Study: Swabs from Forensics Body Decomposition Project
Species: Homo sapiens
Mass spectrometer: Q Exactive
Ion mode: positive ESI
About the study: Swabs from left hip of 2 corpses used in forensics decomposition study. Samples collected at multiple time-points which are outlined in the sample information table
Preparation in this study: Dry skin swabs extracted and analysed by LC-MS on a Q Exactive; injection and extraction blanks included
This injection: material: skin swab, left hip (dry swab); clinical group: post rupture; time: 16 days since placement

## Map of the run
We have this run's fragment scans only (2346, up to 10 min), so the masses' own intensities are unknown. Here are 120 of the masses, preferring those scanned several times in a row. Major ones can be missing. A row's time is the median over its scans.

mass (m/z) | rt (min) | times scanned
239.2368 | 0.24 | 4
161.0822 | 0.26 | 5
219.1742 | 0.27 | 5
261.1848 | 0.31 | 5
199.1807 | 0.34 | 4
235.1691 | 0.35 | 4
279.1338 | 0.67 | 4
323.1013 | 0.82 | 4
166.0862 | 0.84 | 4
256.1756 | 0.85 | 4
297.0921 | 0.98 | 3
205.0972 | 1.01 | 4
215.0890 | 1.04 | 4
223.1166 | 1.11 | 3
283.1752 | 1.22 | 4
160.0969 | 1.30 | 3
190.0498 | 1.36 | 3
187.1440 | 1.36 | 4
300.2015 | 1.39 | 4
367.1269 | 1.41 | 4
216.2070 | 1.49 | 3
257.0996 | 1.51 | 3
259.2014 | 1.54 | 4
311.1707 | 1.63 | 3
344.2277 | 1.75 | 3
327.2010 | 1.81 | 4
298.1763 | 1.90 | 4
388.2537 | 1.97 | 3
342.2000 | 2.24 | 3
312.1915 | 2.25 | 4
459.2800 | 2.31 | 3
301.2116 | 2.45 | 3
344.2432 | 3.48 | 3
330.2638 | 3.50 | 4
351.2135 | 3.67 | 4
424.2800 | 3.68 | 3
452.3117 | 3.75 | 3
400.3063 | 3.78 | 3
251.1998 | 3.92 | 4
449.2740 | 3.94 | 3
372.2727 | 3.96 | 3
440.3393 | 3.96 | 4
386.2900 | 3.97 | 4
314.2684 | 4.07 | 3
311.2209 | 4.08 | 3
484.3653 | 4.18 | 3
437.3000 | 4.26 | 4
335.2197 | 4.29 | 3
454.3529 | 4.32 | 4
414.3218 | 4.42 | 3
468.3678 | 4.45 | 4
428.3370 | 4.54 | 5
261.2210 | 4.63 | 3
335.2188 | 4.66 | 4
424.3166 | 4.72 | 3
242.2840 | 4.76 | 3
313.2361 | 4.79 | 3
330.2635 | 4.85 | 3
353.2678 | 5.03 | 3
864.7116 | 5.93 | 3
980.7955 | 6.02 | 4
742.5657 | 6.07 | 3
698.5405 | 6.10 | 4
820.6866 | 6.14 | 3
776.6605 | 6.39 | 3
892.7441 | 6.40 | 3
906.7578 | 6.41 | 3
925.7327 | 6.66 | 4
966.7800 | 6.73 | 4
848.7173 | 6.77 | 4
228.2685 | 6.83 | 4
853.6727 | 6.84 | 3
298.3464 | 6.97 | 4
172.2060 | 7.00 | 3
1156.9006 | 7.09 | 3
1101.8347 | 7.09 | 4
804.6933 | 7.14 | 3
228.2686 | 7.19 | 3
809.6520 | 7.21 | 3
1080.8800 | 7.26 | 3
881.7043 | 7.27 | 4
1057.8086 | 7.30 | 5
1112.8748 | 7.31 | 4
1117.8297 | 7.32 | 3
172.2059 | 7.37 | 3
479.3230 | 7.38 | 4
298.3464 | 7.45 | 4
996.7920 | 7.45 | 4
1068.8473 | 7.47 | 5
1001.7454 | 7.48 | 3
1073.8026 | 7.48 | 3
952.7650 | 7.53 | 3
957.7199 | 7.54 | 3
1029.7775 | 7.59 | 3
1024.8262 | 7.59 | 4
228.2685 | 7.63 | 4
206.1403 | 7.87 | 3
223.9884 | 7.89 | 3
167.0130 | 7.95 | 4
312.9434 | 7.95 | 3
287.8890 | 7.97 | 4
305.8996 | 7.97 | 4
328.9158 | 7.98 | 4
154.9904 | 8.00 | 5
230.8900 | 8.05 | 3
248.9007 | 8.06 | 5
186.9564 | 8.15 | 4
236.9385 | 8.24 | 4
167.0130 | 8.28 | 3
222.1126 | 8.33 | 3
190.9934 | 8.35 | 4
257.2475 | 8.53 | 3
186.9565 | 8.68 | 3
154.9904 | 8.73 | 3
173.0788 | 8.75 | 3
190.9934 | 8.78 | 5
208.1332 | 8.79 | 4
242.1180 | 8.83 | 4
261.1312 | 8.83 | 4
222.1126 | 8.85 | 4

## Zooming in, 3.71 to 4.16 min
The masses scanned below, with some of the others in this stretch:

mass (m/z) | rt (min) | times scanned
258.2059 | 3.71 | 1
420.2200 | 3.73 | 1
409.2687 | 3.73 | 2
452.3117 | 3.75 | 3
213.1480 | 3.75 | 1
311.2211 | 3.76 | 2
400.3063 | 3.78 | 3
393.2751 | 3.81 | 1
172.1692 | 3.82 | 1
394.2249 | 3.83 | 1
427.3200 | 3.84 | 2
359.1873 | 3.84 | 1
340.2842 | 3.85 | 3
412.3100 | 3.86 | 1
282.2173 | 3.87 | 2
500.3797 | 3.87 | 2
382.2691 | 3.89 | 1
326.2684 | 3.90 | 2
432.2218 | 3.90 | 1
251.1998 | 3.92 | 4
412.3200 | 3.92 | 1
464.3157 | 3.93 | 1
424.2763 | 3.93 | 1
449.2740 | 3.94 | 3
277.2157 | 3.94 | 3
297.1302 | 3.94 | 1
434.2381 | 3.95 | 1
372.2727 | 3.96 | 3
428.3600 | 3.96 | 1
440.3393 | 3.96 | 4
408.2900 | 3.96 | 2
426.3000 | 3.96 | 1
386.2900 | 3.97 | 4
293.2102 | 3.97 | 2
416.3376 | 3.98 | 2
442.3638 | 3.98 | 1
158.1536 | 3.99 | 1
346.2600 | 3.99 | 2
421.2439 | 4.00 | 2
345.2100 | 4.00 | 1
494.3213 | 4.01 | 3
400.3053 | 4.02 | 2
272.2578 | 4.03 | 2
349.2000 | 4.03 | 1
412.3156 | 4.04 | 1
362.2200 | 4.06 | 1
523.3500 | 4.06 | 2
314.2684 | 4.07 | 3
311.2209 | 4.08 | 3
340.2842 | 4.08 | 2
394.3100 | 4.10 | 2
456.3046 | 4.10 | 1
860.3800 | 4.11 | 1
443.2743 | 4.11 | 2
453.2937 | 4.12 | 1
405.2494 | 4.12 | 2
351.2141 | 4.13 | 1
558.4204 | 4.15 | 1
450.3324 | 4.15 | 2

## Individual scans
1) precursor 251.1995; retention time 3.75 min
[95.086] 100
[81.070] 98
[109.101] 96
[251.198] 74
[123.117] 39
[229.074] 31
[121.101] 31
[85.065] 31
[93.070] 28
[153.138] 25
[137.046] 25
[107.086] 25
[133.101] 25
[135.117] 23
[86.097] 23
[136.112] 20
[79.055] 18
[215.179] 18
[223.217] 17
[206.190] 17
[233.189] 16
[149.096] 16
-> Mass differences fit H2O to 233.189, 2 H2O to 215.179. Low-mass fragments fit 135.117 C10H15+, 133.101 C10H13+, 123.117 C9H15+, 121.101 C9H13+, 109.101 C8H13+, 107.086 C8H11+, 95.086 C7H11+, 93.070 C7H9+, 86.097 C5H12N+, 85.065 C5H9O+, 81.070 C6H9+, 79.055 C6H7+. Often a marker: 86.097 (leucine or isoleucine immonium); isomers are possible.

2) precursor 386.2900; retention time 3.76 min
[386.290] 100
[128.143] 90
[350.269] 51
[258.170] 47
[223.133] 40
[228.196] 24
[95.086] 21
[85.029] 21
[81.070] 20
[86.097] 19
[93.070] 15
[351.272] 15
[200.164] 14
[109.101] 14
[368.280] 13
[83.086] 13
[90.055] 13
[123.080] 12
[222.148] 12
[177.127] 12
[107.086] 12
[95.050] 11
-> Likely formula C21H39NO5 ([M+H]+, ion C21H40NO5+).
Peak formulas, by exact mass:
- 81.070: C6H9+
- 83.086: C6H11+
- 85.029: C4H5O2+
- 86.097: C5H12N+
- 90.055: C3H8NO2+
- 93.070: C7H9+
- 95.050: C6H7O+
- 95.086: C7H11+
- 107.086: C8H11+
- 109.101: C8H13+
- 123.080: C8H11O+
- 128.143: C8H18N+
- 177.127: C12H17O+
- 200.164: C11H22NO2+
- 228.196: C13H26NO2+
- 258.170: C13H24NO4+
- 350.269: C21H36NO3+
- 368.280: C21H38NO4+
- 386.290: precursor

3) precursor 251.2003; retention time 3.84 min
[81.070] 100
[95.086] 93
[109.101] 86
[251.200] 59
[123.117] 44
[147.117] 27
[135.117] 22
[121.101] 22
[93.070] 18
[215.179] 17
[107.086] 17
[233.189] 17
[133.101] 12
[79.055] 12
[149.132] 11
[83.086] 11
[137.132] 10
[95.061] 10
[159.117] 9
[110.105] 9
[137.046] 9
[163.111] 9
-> Ion formula C16H27O2+; adduct and structure open.
Peak formulas, by exact mass:
- 79.055: C6H7+
- 81.070: C6H9+
- 83.086: C6H11+
- 93.070: C7H9+
- 95.086: C7H11+
- 107.086: C8H11+
- 109.101: C8H13+
- 121.101: C9H13+
- 123.117: C9H15+
- 133.101: C10H13+
- 135.117: C10H15+
- 137.132: C10H17+
- 147.117: C11H15+
- 149.132: C11H17+
- 163.111: C11H15O+
- 215.179: C16H23+
- 233.189: C16H25O+
- 251.200: precursor

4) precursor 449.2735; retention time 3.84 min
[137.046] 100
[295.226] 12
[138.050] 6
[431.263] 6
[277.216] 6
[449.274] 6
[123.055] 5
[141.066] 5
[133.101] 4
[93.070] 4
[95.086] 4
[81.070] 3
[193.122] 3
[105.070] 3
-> Tentative formulas, best first: C23H37N4O5+ 0.11.

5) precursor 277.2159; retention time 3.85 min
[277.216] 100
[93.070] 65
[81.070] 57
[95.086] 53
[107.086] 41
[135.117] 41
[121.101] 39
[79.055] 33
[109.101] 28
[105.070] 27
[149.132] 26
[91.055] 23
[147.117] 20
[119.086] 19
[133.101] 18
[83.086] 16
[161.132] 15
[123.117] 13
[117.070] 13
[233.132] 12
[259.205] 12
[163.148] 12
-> The ion is best explained as C18H29O2+.
Peak formulas, by exact mass:
- 79.055: C6H7+
- 81.070: C6H9+
- 83.086: C6H11+
- 91.055: C7H7+
- 93.070: C7H9+
- 95.086: C7H11+
- 105.070: C8H9+
- 107.086: C8H11+
- 109.101: C8H13+
- 117.070: C9H9+
- 119.086: C9H11+
- 121.101: C9H13+
- 123.117: C9H15+
- 133.101: C10H13+
- 135.117: C10H15+
- 147.117: C11H15+
- 149.132: C11H17+
- 161.132: C12H17+
- 163.148: C12H19+
- 259.205: C18H27O+
- 277.216: precursor

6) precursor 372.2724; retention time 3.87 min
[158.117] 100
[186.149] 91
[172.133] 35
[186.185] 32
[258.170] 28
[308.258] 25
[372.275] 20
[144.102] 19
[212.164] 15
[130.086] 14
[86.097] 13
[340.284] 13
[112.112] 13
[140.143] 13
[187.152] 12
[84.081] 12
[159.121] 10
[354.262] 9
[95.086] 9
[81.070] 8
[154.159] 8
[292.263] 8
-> Best ion formula, uncertain: C20H38NO5+.
Peak formulas, by exact mass:
- 81.070: C6H9+
- 84.081: C5H10N+
- 86.097: C5H12N+
- 95.086: C7H11+
- 112.112: C7H14N+
- 130.086: C6H12NO2+
- 140.143: C9H18N+
- 144.102: C7H14NO2+
- 154.159: C10H20N+
- 158.117: C8H16NO2+
- 172.133: C9H18NO2+
- 186.149: C10H20NO2+
- 186.185: C11H24NO+
- 212.164: C12H22NO2+
- 258.170: C13H24NO4+
- 292.263: C19H34NO+
- 308.258: C19H34NO2+
- 354.262: C20H36NO4+
- 372.275: precursor

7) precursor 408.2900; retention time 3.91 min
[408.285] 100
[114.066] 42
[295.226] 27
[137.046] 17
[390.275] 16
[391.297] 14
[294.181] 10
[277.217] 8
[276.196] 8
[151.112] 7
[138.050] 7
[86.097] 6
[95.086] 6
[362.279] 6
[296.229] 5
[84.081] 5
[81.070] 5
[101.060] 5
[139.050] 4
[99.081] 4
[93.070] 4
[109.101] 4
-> Low-mass fragments fit 139.050 C6H7N2O2+, 109.101 C8H13+, 101.060 C5H9O2+, 99.081 C6H11O+, 95.086 C7H11+, 93.070 C7H9+, 86.097 C5H12N+, 84.081 C5H10N+, 81.070 C6H9+. Often a marker: 86.097 (leucine or isoleucine immonium); isomers are possible.

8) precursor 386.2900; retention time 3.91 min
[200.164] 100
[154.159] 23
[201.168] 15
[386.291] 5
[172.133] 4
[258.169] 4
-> Best ion formula, uncertain: C21H40NO5+.
Peak formulas, by exact mass:
- 154.159: C10H20N+
- 200.164: C11H22NO2+
- 386.291: precursor

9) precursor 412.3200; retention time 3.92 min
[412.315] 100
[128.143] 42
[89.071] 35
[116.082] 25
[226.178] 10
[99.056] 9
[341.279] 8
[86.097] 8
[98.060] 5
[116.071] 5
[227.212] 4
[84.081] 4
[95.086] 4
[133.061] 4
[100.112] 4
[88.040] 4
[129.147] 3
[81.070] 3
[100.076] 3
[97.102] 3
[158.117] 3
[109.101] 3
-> Low-mass fragments fit 128.143 C8H18N+, 116.071 C5H10NO2+, 109.101 C8H13+, 100.112 C6H14N+, 100.076 C5H10NO+, 99.056 C4H7N2O+, 98.060 C5H8NO+, 97.102 C7H13+, 95.086 C7H11+, 89.071 C3H9N2O+, 88.040 C3H6NO2+, 86.097 C5H12N+, 84.081 C5H10N+, 81.070 C6H9+. Often a marker: 86.097 (leucine or isoleucine immonium); isomers are possible.

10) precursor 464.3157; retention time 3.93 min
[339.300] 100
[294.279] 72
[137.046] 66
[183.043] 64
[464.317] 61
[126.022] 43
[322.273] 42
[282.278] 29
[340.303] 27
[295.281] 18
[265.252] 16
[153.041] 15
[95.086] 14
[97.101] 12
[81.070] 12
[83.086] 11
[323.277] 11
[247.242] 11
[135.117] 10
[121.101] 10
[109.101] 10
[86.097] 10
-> Low-mass fragments fit 135.117 C10H15+, 121.101 C9H13+, 109.101 C8H13+, 97.101 C7H13+, 95.086 C7H11+, 86.097 C5H12N+, 83.086 C6H11+, 81.070 C6H9+.

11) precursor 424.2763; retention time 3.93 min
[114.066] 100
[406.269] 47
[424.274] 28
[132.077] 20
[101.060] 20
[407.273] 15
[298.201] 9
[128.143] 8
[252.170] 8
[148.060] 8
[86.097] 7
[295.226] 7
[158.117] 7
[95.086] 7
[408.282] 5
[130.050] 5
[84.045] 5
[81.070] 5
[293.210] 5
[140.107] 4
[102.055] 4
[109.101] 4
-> Low-mass fragments fit 130.050 C5H8NO3+, 128.143 C8H18N+, 101.060 C5H9O2+, 95.086 C7H11+, 86.097 C5H12N+, 84.045 C4H6NO+.

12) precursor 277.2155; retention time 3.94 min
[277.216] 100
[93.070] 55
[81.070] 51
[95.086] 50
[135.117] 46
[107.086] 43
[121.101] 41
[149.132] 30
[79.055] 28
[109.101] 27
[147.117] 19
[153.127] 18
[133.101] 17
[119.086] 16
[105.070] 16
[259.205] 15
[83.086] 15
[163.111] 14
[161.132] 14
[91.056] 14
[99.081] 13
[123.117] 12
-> Level 4: C18H29O2+.
Peak formulas, by exact mass:
- 79.055: C6H7+
- 81.070: C6H9+
- 83.086: C6H11+
- 93.070: C7H9+
- 95.086: C7H11+
- 99.081: C6H11O+
- 105.070: C8H9+
- 107.086: C8H11+
- 109.101: C8H13+
- 119.086: C9H11+
- 121.101: C9H13+
- 123.117: C9H15+
- 133.101: C10H13+
- 135.117: C10H15+
- 147.117: C11H15+
- 149.132: C11H17+
- 153.127: C10H17O+
- 161.132: C12H17+
- 163.111: C11H15O+
- 259.205: C18H27O+
- 277.216: precursor

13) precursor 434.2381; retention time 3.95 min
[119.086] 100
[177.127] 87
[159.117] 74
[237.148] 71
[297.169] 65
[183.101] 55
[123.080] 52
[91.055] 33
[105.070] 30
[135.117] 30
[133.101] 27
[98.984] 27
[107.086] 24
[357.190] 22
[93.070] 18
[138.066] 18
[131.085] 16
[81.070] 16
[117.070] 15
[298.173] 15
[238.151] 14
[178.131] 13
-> Likely formula C20H32O9 ([M+NH4]+, ion C20H36NO9+).
Peak formulas, by exact mass:
- 81.070: C6H9+
- 91.055: C7H7+
- 93.070: C7H9+
- 105.070: C8H9+
- 107.086: C8H11+
- 117.070: C9H9+
- 119.086: C9H11+
- 123.080: C8H11O+
- 131.085: C10H11+
- 133.101: C10H13+
- 135.117: C10H15+
- 159.117: C12H15+
- 177.127: C12H17O+
- 183.101: C10H15O3+
- 237.148: C14H21O3+
- 297.169: C16H25O5+
- 357.190: C18H29O7+

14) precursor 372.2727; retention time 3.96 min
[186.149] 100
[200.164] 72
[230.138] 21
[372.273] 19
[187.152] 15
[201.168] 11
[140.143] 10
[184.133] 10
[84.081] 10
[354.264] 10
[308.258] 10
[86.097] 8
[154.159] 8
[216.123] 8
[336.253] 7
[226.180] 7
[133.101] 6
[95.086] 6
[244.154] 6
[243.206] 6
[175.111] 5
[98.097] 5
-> Ion formula C20H38NO5+; adduct and structure open.
Peak formulas, by exact mass:
- 84.081: C5H10N+
- 86.097: C5H12N+
- 95.086: C7H11+
- 98.097: C6H12N+
- 133.101: C10H13+
- 140.143: C9H18N+
- 154.159: C10H20N+
- 175.111: C12H15O+
- 184.133: C10H18NO2+
- 186.149: C10H20NO2+
- 200.164: C11H22NO2+
- 216.123: C10H18NO4+
- 226.180: C13H24NO2+
- 230.138: C11H20NO4+
- 244.154: C12H22NO4+
- 308.258: C19H34NO2+
- 336.253: C20H34NO3+
- 354.264: C20H36NO4+
- 372.273: precursor

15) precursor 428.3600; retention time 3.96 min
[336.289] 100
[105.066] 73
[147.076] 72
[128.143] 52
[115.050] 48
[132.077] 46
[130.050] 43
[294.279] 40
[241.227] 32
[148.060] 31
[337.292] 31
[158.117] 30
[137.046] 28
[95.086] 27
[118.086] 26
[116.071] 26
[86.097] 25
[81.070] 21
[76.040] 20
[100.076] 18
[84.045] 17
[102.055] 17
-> Low-mass fragments fit 147.076 C5H11N2O3+, 130.050 C5H8NO3+, 128.143 C8H18N+, 118.086 C5H12NO2+, 116.071 C5H10NO2+, 115.050 C4H7N2O2+, 105.066 C3H9N2O2+, 102.055 C4H8NO2+, 100.076 C5H10NO+, 95.086 C7H11+, 86.097 C5H12N+, 84.045 C4H6NO+, 81.070 C6H9+, 76.040 C2H6NO2+. Often a marker: 86.097 (leucine or isoleucine immonium), 84.045 (glutamate or glutamine fragment); isomers are possible.

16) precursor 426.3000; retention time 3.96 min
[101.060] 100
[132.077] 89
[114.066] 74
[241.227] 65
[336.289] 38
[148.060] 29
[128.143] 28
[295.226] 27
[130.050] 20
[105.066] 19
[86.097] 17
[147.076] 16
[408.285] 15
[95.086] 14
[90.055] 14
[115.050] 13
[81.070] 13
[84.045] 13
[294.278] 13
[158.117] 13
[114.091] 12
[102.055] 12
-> Best ion formula, uncertain: C27H40NO3+.

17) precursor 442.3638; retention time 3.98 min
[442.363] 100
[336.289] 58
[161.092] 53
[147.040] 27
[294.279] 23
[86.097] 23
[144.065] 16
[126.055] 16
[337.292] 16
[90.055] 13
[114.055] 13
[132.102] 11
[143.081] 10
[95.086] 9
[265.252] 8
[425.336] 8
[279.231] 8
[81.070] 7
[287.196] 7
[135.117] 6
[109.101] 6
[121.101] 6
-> Likely formula C24H44N2O4 ([M+NH4]+, ion C24H48N3O4+).
Peak formulas, by exact mass:
- 81.070: C6H9+
- 86.097: C5H12N+
- 90.055: C3H8NO2+
- 95.086: C7H11+
- 109.101: C8H13+
- 114.055: C5H8NO2+
- 121.101: C9H13+
- 126.055: C6H8NO2+
- 132.102: C6H14NO2+
- 135.117: C10H15+
- 143.081: C6H11N2O2+
- 144.065: C6H10NO3+
- 147.040: C4H7N2O4+
- 161.092: C6H13N2O3+
- 279.231: C18H31O2+
- 287.196: C14H27N2O4+
- 294.279: C19H36NO+
- 336.289: C21H38NO2+
- 425.336: C24H45N2O4+
- 442.363: precursor

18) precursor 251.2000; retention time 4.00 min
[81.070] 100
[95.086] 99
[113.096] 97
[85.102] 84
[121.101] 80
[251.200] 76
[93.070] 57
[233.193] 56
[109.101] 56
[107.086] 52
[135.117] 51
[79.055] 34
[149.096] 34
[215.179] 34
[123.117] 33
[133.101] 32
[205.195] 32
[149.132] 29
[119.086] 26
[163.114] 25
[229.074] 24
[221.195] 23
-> Mass differences fit 2 H2O to 215.179, CH2O2 to 205.195. Low-mass fragments fit 149.132 C11H17+, 135.117 C10H15+, 133.101 C10H13+, 123.117 C9H15+, 121.101 C9H13+, 119.086 C9H11+, 109.101 C8H13+, 107.086 C8H11+, 95.086 C7H11+, 93.070 C7H9+, 85.102 C6H13+, 81.070 C6H9+, 79.055 C6H7+.

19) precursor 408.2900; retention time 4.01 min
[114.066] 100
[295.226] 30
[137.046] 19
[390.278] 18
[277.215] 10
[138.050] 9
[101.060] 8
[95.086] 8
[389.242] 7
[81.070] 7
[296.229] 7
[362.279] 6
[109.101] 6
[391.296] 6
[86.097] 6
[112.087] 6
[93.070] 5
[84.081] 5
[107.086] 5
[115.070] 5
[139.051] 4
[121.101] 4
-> Low-mass fragments fit 109.101 C8H13+, 101.060 C5H9O2+, 95.086 C7H11+, 93.070 C7H9+, 86.097 C5H12N+, 81.070 C6H9+.

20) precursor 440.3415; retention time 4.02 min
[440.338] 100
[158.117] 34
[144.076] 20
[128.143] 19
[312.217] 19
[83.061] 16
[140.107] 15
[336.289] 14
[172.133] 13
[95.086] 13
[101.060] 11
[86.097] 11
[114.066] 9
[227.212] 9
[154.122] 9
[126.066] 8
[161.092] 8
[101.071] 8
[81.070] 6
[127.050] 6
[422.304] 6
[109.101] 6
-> Low-mass fragments fit 161.092 C6H13N2O3+, 144.076 C5H10N3O2+, 128.143 C8H18N+, 127.050 C5H7N2O2+, 126.066 C5H8N3O+, 109.101 C8H13+, 101.071 C4H9N2O+, 101.060 C5H9O2+, 95.086 C7H11+, 86.097 C5H12N+, 83.061 C4H7N2+, 81.070 C6H9+. Often a marker: 86.097 (leucine or isoleucine immonium); isomers are possible.

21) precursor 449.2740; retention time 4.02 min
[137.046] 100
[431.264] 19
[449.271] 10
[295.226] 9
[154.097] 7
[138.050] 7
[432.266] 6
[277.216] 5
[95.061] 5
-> Mass differences fit H2O to 431.264. Low-mass fragments fit 154.097 C7H12N3O+. Tentative formulas, best first: C23H37N4O5+ 0.21.

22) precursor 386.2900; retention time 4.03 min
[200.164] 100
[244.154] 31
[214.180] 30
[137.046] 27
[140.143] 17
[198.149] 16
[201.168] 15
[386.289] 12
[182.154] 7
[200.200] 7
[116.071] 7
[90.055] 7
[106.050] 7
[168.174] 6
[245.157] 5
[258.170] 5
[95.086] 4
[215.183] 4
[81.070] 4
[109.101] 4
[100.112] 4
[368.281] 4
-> Formula C21H39NO5 ([M+H]+), rings plus double bonds: 3. No structure assigned.
Peak formulas, by exact mass:
- 81.070: C6H9+
- 90.055: C3H8NO2+
- 95.086: C7H11+
- 106.050: C3H8NO3+
- 116.071: C5H10NO2+
- 140.143: C9H18N+
- 168.174: C11H22N+
- 182.154: C11H20NO+
- 198.149: C11H20NO2+
- 200.164: C11H22NO2+
- 200.200: C12H26NO+
- 214.180: C12H24NO2+
- 244.154: C12H22NO4+
- 258.170: C13H24NO4+
- 386.289: precursor

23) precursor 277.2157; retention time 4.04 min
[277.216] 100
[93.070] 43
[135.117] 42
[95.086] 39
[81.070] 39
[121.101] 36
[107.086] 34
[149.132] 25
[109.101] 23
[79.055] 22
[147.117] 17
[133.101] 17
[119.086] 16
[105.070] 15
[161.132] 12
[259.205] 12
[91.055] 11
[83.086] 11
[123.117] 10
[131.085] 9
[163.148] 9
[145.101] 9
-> Precursor ion composition C18H29O2+; no structure assigned.
Peak formulas, by exact mass:
- 79.055: C6H7+
- 81.070: C6H9+
- 83.086: C6H11+
- 91.055: C7H7+
- 93.070: C7H9+
- 95.086: C7H11+
- 105.070: C8H9+
- 107.086: C8H11+
- 109.101: C8H13+
- 119.086: C9H11+
- 121.101: C9H13+
- 123.117: C9H15+
- 131.085: C10H11+
- 133.101: C10H13+
- 135.117: C10H15+
- 145.101: C11H13+
- 147.117: C11H15+
- 149.132: C11H17+
- 161.132: C12H17+
- 163.148: C12H19+
- 259.205: C18H27O+
- 277.216: precursor

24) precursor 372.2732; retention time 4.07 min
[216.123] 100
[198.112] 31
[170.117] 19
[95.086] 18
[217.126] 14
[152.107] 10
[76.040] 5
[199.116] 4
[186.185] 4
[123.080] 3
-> Best ion formula, uncertain: C20H38NO5+.
Peak formulas, by exact mass:
- 76.040: C2H6NO2+
- 95.086: C7H11+
- 152.107: C9H14NO+
- 170.117: C9H16NO2+
- 198.112: C10H16NO3+
- 216.123: C10H18NO4+

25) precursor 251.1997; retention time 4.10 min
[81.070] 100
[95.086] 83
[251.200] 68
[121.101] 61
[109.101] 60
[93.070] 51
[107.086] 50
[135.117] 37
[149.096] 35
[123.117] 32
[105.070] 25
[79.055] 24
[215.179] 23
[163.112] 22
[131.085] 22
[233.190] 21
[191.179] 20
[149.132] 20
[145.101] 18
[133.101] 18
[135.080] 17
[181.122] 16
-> Ion formula C16H27O2+; adduct and structure open.
Peak formulas, by exact mass:
- 79.055: C6H7+
- 81.070: C6H9+
- 93.070: C7H9+
- 95.086: C7H11+
- 105.070: C8H9+
- 107.086: C8H11+
- 109.101: C8H13+
- 121.101: C9H13+
- 123.117: C9H15+
- 131.085: C10H11+
- 133.101: C10H13+
- 135.080: C9H11O+
- 135.117: C10H15+
- 149.096: C10H13O+
- 149.132: C11H17+
- 163.112: C11H15O+
- 181.122: C11H17O2+
- 191.179: C14H23+
- 215.179: C16H23+
- 233.190: C16H25O+
- 251.200: precursor

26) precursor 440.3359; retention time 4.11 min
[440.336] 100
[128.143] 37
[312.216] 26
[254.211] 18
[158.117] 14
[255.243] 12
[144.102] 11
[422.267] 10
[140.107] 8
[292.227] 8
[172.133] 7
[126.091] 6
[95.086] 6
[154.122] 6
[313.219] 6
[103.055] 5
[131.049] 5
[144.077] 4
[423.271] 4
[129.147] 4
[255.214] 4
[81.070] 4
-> Best ion formula, uncertain: C25H46NO5+. The call may need more than this one scan.
Peak formulas, by exact mass:
- 81.070: C6H9+
- 95.086: C7H11+
- 103.055: C8H7+
- 131.049: C9H7O+
- 154.122: C9H16NO+
- 158.117: C8H16NO2+
- 172.133: C9H18NO2+
- 254.211: C15H28NO2+
- 292.227: C18H30NO2+
- 312.216: C17H30NO4+
- 440.336: precursor

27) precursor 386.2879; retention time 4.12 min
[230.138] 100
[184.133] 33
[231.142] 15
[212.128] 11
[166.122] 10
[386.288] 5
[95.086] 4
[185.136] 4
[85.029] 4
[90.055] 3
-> Best ion formula, uncertain: C21H40NO5+.
Peak formulas, by exact mass:
- 95.086: C7H11+
- 166.122: C10H16NO+
- 184.133: C10H18NO2+
- 212.128: C11H18NO3+
- 230.138: C11H20NO4+
- 386.288: precursor

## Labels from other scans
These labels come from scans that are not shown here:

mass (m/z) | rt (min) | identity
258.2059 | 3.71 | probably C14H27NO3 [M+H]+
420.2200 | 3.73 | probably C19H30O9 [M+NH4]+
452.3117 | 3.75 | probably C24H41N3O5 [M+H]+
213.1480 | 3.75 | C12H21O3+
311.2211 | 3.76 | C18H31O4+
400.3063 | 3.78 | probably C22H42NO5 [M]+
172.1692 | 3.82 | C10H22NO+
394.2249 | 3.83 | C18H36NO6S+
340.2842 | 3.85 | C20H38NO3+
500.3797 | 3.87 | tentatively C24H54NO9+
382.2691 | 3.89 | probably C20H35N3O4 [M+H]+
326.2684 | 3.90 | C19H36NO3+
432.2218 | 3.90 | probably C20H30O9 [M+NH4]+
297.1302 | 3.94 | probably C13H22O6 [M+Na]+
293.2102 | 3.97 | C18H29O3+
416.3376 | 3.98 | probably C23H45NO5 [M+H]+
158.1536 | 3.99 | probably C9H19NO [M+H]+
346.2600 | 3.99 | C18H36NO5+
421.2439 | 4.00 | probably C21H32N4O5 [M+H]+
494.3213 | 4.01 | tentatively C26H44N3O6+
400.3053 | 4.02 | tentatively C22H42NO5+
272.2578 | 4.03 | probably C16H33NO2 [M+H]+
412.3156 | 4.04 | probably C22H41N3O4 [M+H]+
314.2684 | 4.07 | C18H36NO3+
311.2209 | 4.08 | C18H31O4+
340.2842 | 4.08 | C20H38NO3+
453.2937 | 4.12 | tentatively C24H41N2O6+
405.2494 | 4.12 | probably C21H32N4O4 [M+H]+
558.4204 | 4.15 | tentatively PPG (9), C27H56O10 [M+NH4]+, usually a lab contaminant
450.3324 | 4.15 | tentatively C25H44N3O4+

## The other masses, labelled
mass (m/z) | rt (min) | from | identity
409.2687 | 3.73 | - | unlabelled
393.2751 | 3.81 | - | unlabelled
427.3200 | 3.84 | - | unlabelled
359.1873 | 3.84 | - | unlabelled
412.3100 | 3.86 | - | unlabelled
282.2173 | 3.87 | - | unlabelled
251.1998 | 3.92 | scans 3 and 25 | C16H27O2+
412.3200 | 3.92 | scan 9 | unlabelled
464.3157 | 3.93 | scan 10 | unlabelled
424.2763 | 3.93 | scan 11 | unlabelled
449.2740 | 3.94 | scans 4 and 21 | unlabelled
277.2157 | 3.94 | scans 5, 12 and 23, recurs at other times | C18H29O2+ (perhaps background, or a peak's tail)
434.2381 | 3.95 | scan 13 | probably C20H32O9 [M+NH4]+
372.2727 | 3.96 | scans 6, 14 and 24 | tentatively C20H38NO5+
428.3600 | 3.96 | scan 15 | unlabelled
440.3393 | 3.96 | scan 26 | tentatively C25H46NO5+
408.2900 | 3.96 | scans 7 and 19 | unlabelled
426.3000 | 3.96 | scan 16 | tentatively C27H40NO3+
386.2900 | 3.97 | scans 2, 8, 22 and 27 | probably C21H39NO5 [M+H]+
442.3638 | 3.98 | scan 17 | probably C24H44N2O4 [M+NH4]+
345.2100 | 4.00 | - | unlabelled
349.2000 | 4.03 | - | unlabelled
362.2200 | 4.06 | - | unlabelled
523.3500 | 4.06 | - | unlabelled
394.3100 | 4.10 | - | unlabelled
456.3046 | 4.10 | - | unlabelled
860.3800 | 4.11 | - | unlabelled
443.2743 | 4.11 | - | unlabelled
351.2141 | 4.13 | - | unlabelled